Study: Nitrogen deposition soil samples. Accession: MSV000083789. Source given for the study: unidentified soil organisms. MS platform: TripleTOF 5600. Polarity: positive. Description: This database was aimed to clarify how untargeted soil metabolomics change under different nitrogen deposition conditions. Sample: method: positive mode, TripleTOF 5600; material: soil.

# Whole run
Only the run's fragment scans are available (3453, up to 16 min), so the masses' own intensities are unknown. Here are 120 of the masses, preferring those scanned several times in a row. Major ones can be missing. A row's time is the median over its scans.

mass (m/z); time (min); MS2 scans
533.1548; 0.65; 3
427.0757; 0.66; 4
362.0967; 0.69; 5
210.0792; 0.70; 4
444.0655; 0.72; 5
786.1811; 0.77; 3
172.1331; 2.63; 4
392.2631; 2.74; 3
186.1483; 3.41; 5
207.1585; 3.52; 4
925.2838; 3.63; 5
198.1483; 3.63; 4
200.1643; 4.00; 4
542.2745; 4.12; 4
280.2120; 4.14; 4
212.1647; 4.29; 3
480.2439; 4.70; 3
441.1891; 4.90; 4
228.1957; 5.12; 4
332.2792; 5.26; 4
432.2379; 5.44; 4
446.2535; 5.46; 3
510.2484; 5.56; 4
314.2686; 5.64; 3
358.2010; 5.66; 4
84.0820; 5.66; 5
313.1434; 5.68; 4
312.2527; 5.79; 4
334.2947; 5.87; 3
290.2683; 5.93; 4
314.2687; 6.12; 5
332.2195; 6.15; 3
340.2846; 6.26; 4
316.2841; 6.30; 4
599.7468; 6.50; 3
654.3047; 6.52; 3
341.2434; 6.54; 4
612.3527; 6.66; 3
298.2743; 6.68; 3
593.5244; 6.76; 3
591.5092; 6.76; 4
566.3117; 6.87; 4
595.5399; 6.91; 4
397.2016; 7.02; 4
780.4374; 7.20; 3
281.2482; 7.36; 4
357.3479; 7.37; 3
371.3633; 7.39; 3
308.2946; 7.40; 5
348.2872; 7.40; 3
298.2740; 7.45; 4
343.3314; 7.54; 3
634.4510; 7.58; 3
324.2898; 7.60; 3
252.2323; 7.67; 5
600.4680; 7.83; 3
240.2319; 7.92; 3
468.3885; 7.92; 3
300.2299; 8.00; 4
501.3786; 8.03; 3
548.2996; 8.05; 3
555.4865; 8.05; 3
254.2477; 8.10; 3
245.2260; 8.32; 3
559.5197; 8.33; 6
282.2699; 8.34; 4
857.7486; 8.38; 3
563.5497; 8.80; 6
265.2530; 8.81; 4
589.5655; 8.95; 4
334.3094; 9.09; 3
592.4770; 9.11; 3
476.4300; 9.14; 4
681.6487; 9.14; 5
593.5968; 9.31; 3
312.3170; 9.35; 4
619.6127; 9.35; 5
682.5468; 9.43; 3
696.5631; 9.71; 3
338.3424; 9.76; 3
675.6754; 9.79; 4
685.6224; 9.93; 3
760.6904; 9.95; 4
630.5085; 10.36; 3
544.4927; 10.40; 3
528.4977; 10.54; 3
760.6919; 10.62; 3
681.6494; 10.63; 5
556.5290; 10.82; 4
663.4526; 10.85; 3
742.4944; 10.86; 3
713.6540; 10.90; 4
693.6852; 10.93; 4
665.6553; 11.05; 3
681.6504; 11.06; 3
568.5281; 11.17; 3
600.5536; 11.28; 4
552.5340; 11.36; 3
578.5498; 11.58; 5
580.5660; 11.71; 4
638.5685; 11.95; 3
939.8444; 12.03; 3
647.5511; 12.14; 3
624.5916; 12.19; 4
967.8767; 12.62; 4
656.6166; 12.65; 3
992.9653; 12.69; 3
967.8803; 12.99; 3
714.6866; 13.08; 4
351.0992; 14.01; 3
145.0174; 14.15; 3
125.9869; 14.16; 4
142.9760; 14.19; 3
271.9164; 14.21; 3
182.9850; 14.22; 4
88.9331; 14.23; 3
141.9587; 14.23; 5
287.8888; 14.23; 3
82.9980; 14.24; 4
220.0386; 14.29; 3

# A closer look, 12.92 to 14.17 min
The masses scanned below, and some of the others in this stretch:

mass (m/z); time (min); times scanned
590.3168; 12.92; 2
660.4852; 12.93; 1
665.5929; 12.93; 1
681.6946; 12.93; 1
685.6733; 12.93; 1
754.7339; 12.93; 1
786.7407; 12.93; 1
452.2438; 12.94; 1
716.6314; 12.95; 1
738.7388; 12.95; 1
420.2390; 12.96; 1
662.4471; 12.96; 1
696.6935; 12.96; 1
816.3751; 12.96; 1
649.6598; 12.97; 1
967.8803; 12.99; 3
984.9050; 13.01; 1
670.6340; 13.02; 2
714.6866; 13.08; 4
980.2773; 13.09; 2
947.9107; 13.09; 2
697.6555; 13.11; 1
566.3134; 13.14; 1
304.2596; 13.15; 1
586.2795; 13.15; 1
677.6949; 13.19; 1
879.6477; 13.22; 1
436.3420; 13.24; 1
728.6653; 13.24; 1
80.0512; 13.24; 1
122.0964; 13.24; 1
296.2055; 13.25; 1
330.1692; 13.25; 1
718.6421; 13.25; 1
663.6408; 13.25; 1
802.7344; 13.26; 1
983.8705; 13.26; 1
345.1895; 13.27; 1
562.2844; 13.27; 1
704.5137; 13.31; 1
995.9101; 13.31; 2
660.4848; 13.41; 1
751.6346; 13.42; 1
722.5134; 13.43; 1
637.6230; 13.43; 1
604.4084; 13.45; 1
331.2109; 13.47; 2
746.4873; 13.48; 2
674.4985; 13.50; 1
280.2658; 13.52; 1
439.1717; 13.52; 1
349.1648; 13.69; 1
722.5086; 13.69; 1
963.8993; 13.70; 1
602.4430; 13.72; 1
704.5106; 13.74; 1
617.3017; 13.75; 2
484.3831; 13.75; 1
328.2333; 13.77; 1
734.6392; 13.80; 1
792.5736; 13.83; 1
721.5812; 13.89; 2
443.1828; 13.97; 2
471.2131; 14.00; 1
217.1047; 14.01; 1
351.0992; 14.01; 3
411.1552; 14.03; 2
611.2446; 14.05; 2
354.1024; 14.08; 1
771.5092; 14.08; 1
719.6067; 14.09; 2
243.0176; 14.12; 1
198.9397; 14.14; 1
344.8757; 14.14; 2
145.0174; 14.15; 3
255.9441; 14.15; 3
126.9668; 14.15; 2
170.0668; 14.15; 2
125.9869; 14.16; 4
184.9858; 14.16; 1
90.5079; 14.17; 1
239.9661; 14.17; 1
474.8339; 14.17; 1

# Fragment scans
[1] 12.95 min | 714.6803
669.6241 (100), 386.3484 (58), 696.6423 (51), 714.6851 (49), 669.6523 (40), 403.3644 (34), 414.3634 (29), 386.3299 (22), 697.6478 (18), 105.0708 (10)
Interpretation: Precursor loses C2H7N to 669.6241. By mass alone: 105.0708 C8H9+.

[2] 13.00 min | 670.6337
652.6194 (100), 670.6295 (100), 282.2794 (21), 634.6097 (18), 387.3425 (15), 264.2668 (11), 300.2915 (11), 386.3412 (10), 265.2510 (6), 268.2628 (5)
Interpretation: C41H84NO5+; most likely C41H83NO5 as [M+H]+. No structure assigned.
Assigned peaks:
- 670.6295 precursor
- 652.6194 C41H82NO4+ (loss of H2O)
- 634.6097 C41H80NO3+ (loss of 2 H2O)
- 300.2915 C18H38NO2+
- 282.2794 C18H36NO+
- 268.2628 C17H34NO+
- 265.2510 C18H33O+
- 264.2668 C18H34N+

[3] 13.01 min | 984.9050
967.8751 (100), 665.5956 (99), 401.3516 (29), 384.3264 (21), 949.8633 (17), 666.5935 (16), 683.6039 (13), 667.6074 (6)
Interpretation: Precursor loses NH3 to 967.8751, H2O + NH3 to 949.8633.

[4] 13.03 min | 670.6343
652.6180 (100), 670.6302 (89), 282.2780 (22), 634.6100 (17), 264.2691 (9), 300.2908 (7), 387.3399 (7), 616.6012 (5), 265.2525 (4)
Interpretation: Ion formula C41H84NO5+; adduct and structure open.

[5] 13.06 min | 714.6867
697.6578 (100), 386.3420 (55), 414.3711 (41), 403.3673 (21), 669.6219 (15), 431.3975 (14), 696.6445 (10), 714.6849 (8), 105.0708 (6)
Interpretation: C46H88N3O2+; most likely C46H84N2O2 as [M+NH4]+. No structure assigned.
Assigned peaks:
- 714.6849 precursor
- 697.6578 C46H85N2O2+ (loss of NH3)
- 431.3975 C28H51N2O+
- 414.3711 C28H48NO+
- 403.3673 C26H47N2O+
- 386.3420 C26H44NO+
- 105.0708 C8H9+
Structure candidates for C46H84N2O2 [M+NH4]+, most likely first:
- CCCCCCCCCCCCCCCCCCCC(=O)NCc1cccc(CNC(=O)CCCCCCCCCCCCCCCCC)c1 (in silico) 0.16
- something else 0.84

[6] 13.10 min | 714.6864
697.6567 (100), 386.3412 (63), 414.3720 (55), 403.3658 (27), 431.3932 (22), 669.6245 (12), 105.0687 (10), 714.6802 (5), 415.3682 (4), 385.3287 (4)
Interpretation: C46H88N3O2+; most likely C46H84N2O2 as [M+NH4]+. No structure assigned.
Assigned peaks:
- 714.6802 precursor
- 697.6567 C46H85N2O2+ (loss of NH3)
- 669.6245 C44H81N2O2+ (loss of C2H7N)
- 414.3720 C28H48NO+
- 403.3658 C26H47N2O+
- 386.3412 C26H44NO+
- 105.0687 C8H9+
Structure candidates for C46H84N2O2 [M+NH4]+, most likely first:
- CCCCCCCCCCCCCCCCCCCC(=O)NCc1cccc(CNC(=O)CCCCCCCCCCCCCCCCC)c1 (in silico) 0.16
- something else 0.84

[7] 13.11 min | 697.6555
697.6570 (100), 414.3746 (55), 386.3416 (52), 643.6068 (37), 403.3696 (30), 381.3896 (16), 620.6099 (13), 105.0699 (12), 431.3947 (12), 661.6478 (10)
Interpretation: Appears at about the same time as scan 5, and the two masses fit one molecule, C46H84N2O2, as [M+NH4]+ there and [M+H]+ here. That would make the ion C46H85N2O2+.
Assigned peaks:
- 697.6570 precursor
- 643.6068 C46H77N+•
- 620.6099 C44H78N+ (loss of C2H7NO2)
- 414.3746 C28H48NO+
- 403.3696 C26H47N2O+
- 386.3416 C26H44NO+
- 105.0699 C8H9+
Structure candidates for C46H84N2O2 [M+H]+, most likely first:
- CCCCCCCCCCCCCCCCCCCC(=O)NCc1cccc(CNC(=O)CCCCCCCCCCCCCCCCC)c1 (in silico) 0.16
- something else 0.84

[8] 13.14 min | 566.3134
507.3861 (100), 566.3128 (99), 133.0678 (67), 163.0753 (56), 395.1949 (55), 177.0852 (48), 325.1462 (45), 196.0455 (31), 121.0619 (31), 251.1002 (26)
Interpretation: Unassigned.

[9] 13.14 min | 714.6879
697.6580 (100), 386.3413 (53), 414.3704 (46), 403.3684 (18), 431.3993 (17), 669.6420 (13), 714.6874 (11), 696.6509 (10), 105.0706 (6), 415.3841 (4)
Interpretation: C46H88N3O2+; most likely C46H84N2O2 as [M+NH4]+. No structure assigned.
Assigned peaks:
- 714.6874 precursor
- 697.6580 C46H85N2O2+ (loss of NH3)
- 669.6420 C45H83NO2+•
- 431.3993 C28H51N2O+
- 414.3704 C28H48NO+
- 403.3684 C26H47N2O+
- 386.3413 C26H44NO+
- 105.0706 C8H9+
Structure candidates for C46H84N2O2 [M+NH4]+, most likely first:
- CCCCCCCCCCCCCCCCCCCC(=O)NCc1cccc(CNC(=O)CCCCCCCCCCCCCCCCC)c1 (in silico) 0.16
- something else 0.84

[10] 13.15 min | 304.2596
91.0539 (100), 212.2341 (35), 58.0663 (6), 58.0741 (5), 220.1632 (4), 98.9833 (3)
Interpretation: Tentative composition C18H35NNaO+. Another ion of the same compound would help confirm this.
Assigned peaks:
- 91.0539 C7H7+

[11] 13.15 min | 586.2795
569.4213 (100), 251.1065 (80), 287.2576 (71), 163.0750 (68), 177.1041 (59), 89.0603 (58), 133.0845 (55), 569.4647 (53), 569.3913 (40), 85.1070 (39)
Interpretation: By mass alone: 89.0603 C4H9O2+. Possible markers: 89.0603 (polyethylene glycol unit).

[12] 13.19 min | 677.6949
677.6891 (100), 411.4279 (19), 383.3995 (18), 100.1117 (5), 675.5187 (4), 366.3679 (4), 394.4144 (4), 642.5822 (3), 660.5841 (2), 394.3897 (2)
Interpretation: Tentative composition C44H89N2O2+. A better scan would help confirm this.
Assigned peaks:
- 677.6891 precursor
- 411.4279 C26H55N2O+
- 383.3995 C24H51N2O+
- 100.1117 C6H14N+

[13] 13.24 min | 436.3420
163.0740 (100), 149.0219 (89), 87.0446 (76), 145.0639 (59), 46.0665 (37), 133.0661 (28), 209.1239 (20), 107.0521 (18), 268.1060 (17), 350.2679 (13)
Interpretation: Tentative composition C26H46NO4+. The call may need more than this one scan.

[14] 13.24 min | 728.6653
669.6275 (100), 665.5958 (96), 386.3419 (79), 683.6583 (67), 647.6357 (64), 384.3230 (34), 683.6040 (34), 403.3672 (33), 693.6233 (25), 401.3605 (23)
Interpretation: Formula candidates: C46H86N3O3+, score 0.46. Precursor loses C2H7N to 683.6040.

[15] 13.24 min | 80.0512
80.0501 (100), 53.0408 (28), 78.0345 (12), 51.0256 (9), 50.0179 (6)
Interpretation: Ion formula C5H6N+; adduct and structure open.

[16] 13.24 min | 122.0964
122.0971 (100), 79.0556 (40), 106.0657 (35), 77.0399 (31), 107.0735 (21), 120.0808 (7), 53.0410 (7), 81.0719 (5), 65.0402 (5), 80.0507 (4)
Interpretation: Tentative composition C8H12N+. The call may need more than this one scan.

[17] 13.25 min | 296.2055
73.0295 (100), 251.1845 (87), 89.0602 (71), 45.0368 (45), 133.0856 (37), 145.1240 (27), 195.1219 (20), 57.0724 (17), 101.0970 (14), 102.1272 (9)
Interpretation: Precursor loses CH3NO to 251.1845. By mass alone: 102.1272 C6H16N+, 101.0970 C6H13O+, 89.0602 C4H9O2+. Possible markers: 89.0602 (polyethylene glycol unit).

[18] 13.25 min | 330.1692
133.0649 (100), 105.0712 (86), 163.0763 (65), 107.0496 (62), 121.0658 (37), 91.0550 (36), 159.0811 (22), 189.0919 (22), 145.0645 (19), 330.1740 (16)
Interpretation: Tentatively c1cc(OCC2CO2)ccc1Cc1ccc(OCC2CO2)cc1 or a related isomer (C19H20O4, [M+NH4]+).
Assigned peaks:
- 189.0919 C12H13O2+
- 163.0763 C10H11O2+
- 159.0811 C11H11O+
- 145.0645 C10H9O+
- 133.0649 C9H9O+
- 107.0496 C7H7O+
- 91.0550 C7H7+
Structure candidates for C19H20O4 [M+NH4]+, most likely first:
- c1cc(OCC2CO2)ccc1Cc1ccc(OCC2CO2)cc1 0.30
- c1ccc(OCC2CO2)c(Cc2ccccc2OCC2CO2)c1 0.12
- c1ccc(OCC2CO2)c(Cc2ccc(OCC3CO3)cc2)c1 0.07
- something else 0.51

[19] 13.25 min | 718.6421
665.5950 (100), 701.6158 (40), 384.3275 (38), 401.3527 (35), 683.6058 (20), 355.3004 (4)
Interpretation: C44H84N3O4+; most likely C44H80N2O4 as [M+NH4]+. No structure assigned.
Assigned peaks:
- 701.6158 C44H81N2O4+ (loss of NH3)
- 683.6058 C44H79N2O3+ (loss of H2O + NH3)
- 665.5950 C44H77N2O2+ (loss of 2 H2O + NH3)
- 401.3527 C26H45N2O+
- 384.3275 C26H42NO+

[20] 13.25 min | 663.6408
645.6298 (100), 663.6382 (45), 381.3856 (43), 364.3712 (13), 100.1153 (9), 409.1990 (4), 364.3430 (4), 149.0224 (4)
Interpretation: C42H83N2O3+; most likely C42H82N2O3 as [M+H]+. No structure assigned. Class: Fatty Acyls.
Assigned peaks:
- 663.6382 precursor
- 645.6298 C42H81N2O2+ (loss of H2O)
- 381.3856 C24H49N2O+
Structure candidates, most likely first:
- CCCCCCC(O)CCCCCCCCCCC(=O)NCCCCCCNC(=O)CCCCCCCCCCC(O)CCCCCC as [M+H-H2O]+ 0.06
- CCCCCCCCC=CCCCCCCCC(=O)NCCCCCCNC(=O)CCCCCCCCCCC(O)CCCCCC as [M+H]+ (in silico) 0.06
- something else 0.88

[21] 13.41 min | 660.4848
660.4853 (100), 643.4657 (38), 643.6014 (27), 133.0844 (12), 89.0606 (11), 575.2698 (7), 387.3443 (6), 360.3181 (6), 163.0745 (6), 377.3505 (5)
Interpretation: By mass alone: 89.0606 C4H9O2+. Possible markers: 89.0606 (polyethylene glycol unit).

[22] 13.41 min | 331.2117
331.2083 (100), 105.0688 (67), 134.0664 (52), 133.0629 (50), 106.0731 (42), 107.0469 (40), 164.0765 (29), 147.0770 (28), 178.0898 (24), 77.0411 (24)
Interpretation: Unknown.

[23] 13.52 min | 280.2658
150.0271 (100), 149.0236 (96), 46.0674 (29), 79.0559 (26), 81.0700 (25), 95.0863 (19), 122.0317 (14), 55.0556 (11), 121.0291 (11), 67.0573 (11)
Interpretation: By mass alone: 95.0863 C7H11+.

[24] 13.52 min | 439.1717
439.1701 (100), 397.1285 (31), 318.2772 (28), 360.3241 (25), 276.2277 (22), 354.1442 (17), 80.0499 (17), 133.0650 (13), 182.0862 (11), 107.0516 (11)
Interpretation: By mass alone: 80.0499 C5H6N+.

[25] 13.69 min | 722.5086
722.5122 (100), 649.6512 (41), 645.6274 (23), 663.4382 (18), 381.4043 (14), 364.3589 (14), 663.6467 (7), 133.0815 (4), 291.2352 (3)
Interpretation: Tentative composition C39H74NNaO7P+.

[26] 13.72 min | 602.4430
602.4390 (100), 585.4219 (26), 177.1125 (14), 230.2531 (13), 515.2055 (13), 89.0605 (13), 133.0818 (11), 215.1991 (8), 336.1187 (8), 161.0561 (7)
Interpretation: By mass alone: 89.0605 C4H9O2+. Possible markers: 89.0605 (polyethylene glycol unit).

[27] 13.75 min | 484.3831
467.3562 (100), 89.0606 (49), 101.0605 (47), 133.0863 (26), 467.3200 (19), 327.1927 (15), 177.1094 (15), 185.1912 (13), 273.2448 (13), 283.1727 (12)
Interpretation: Tentative composition C24H54NO8+.
Assigned peaks:
- 467.3562 C24H51O8+ (loss of NH3)
- 133.0863 C6H13O3+
- 101.0605 C5H9O2+
- 89.0606 C4H9O2+
Structure candidates for C24H50O8 [M+NH4]+, most likely first:
- CCCCCCCCCCOCCOCCOCCOCCOCCOCCOCCO 0.38
- something else 0.62

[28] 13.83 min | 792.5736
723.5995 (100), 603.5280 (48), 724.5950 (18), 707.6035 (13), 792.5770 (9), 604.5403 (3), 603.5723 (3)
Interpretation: Tentative composition C42H83NO10P+.

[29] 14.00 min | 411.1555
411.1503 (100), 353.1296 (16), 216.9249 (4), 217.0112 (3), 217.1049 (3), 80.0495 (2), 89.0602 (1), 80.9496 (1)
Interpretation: By mass alone: 89.0602 C4H9O2+, 80.0495 C5H6N+.

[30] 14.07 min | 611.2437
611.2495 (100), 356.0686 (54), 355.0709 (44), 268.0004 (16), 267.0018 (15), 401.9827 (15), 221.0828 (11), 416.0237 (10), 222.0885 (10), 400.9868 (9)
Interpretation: Reads as siloxane background ion.

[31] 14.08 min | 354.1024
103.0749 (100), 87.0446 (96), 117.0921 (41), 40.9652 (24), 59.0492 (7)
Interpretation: By mass alone: 87.0446 C4H7O2+, 59.0492 C3H7O+.

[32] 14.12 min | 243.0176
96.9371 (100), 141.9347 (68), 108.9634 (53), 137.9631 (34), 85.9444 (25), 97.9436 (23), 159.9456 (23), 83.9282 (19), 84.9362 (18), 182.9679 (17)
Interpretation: Reads as inorganic or metal-containing ion.

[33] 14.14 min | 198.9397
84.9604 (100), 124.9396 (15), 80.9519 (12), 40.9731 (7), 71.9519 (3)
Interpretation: Reads as inorganic or metal-containing ion.

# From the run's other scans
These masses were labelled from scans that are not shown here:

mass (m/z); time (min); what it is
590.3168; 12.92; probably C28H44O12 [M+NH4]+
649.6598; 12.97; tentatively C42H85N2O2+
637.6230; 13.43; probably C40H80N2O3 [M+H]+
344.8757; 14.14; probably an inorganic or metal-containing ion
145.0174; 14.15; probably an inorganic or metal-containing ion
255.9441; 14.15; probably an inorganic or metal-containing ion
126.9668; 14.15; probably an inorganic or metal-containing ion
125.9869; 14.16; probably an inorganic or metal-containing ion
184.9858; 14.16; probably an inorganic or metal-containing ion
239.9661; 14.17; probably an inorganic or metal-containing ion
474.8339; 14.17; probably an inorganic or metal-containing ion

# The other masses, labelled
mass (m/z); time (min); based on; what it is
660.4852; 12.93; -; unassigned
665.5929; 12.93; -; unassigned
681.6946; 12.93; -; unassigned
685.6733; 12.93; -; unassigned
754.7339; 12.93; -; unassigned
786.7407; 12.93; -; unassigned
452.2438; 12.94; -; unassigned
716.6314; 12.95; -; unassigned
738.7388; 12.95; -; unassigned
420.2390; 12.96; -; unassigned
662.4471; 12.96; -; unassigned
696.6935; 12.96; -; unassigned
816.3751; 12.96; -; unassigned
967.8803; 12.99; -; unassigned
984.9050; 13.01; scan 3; unassigned
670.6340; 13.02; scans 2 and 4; probably C41H83NO5 [M+H]+
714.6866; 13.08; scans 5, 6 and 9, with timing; probably [M+NH4]+ of the molecule that gives 697.6555 (C46H84N2O2)
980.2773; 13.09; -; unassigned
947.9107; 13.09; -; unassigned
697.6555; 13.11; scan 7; probably C46H84N2O2 [M+H]+
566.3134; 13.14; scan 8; unassigned
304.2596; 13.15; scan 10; tentatively C18H35NNaO+
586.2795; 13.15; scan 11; unassigned
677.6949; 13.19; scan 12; tentatively C44H89N2O2+
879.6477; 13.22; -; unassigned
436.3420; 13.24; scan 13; tentatively C26H46NO4+
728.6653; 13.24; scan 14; unassigned
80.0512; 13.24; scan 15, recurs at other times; probably C5H6N+ (perhaps background, or a peak's tail)
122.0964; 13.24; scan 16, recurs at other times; tentatively C8H12N+ (perhaps background, or a peak's tail)
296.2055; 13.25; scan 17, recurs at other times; unassigned (perhaps background, or a peak's tail)
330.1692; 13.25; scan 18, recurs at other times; tentatively c1cc(OCC2CO2)ccc1Cc1ccc(OCC2CO2)cc1 or an isomer, C19H20O4 [M+NH4]+, usually a lab contaminant (perhaps background, or a peak's tail)
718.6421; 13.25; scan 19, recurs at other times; probably C44H80N2O4 [M+NH4]+ (perhaps background, or a peak's tail)
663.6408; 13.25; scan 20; probably C42H82N2O3 [M+H]+
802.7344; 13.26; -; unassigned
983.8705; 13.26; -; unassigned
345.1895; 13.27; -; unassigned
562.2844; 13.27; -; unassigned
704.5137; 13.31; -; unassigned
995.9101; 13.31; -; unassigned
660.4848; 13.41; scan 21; unassigned
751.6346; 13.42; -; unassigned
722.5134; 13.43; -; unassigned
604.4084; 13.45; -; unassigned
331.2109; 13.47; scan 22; unassigned
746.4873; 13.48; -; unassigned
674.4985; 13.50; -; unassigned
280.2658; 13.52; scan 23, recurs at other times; unassigned (perhaps background, or a peak's tail)
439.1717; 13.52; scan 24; unassigned
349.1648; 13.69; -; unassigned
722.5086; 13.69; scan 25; tentatively C39H74NNaO7P+
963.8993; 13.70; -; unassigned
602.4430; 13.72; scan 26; unassigned
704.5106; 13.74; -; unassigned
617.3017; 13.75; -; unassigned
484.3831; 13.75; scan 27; tentatively C24H54NO8+
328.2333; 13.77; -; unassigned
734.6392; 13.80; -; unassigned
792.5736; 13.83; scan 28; tentatively C42H83NO10P+
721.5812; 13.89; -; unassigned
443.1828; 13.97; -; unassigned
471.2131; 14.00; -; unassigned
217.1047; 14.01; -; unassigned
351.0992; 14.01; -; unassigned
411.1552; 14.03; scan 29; unassigned
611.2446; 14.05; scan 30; probably a siloxane background ion
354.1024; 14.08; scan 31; unassigned
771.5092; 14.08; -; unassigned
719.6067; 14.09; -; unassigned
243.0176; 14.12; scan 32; probably an inorganic or metal-containing ion
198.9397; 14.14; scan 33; probably an inorganic or metal-containing ion
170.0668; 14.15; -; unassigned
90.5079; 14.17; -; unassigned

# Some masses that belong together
- At 13.11 min, 2 masses probably come from one molecule, C46H84N2O2: 697.6555 [M+H]+ and 714.6866 [M+NH4]+.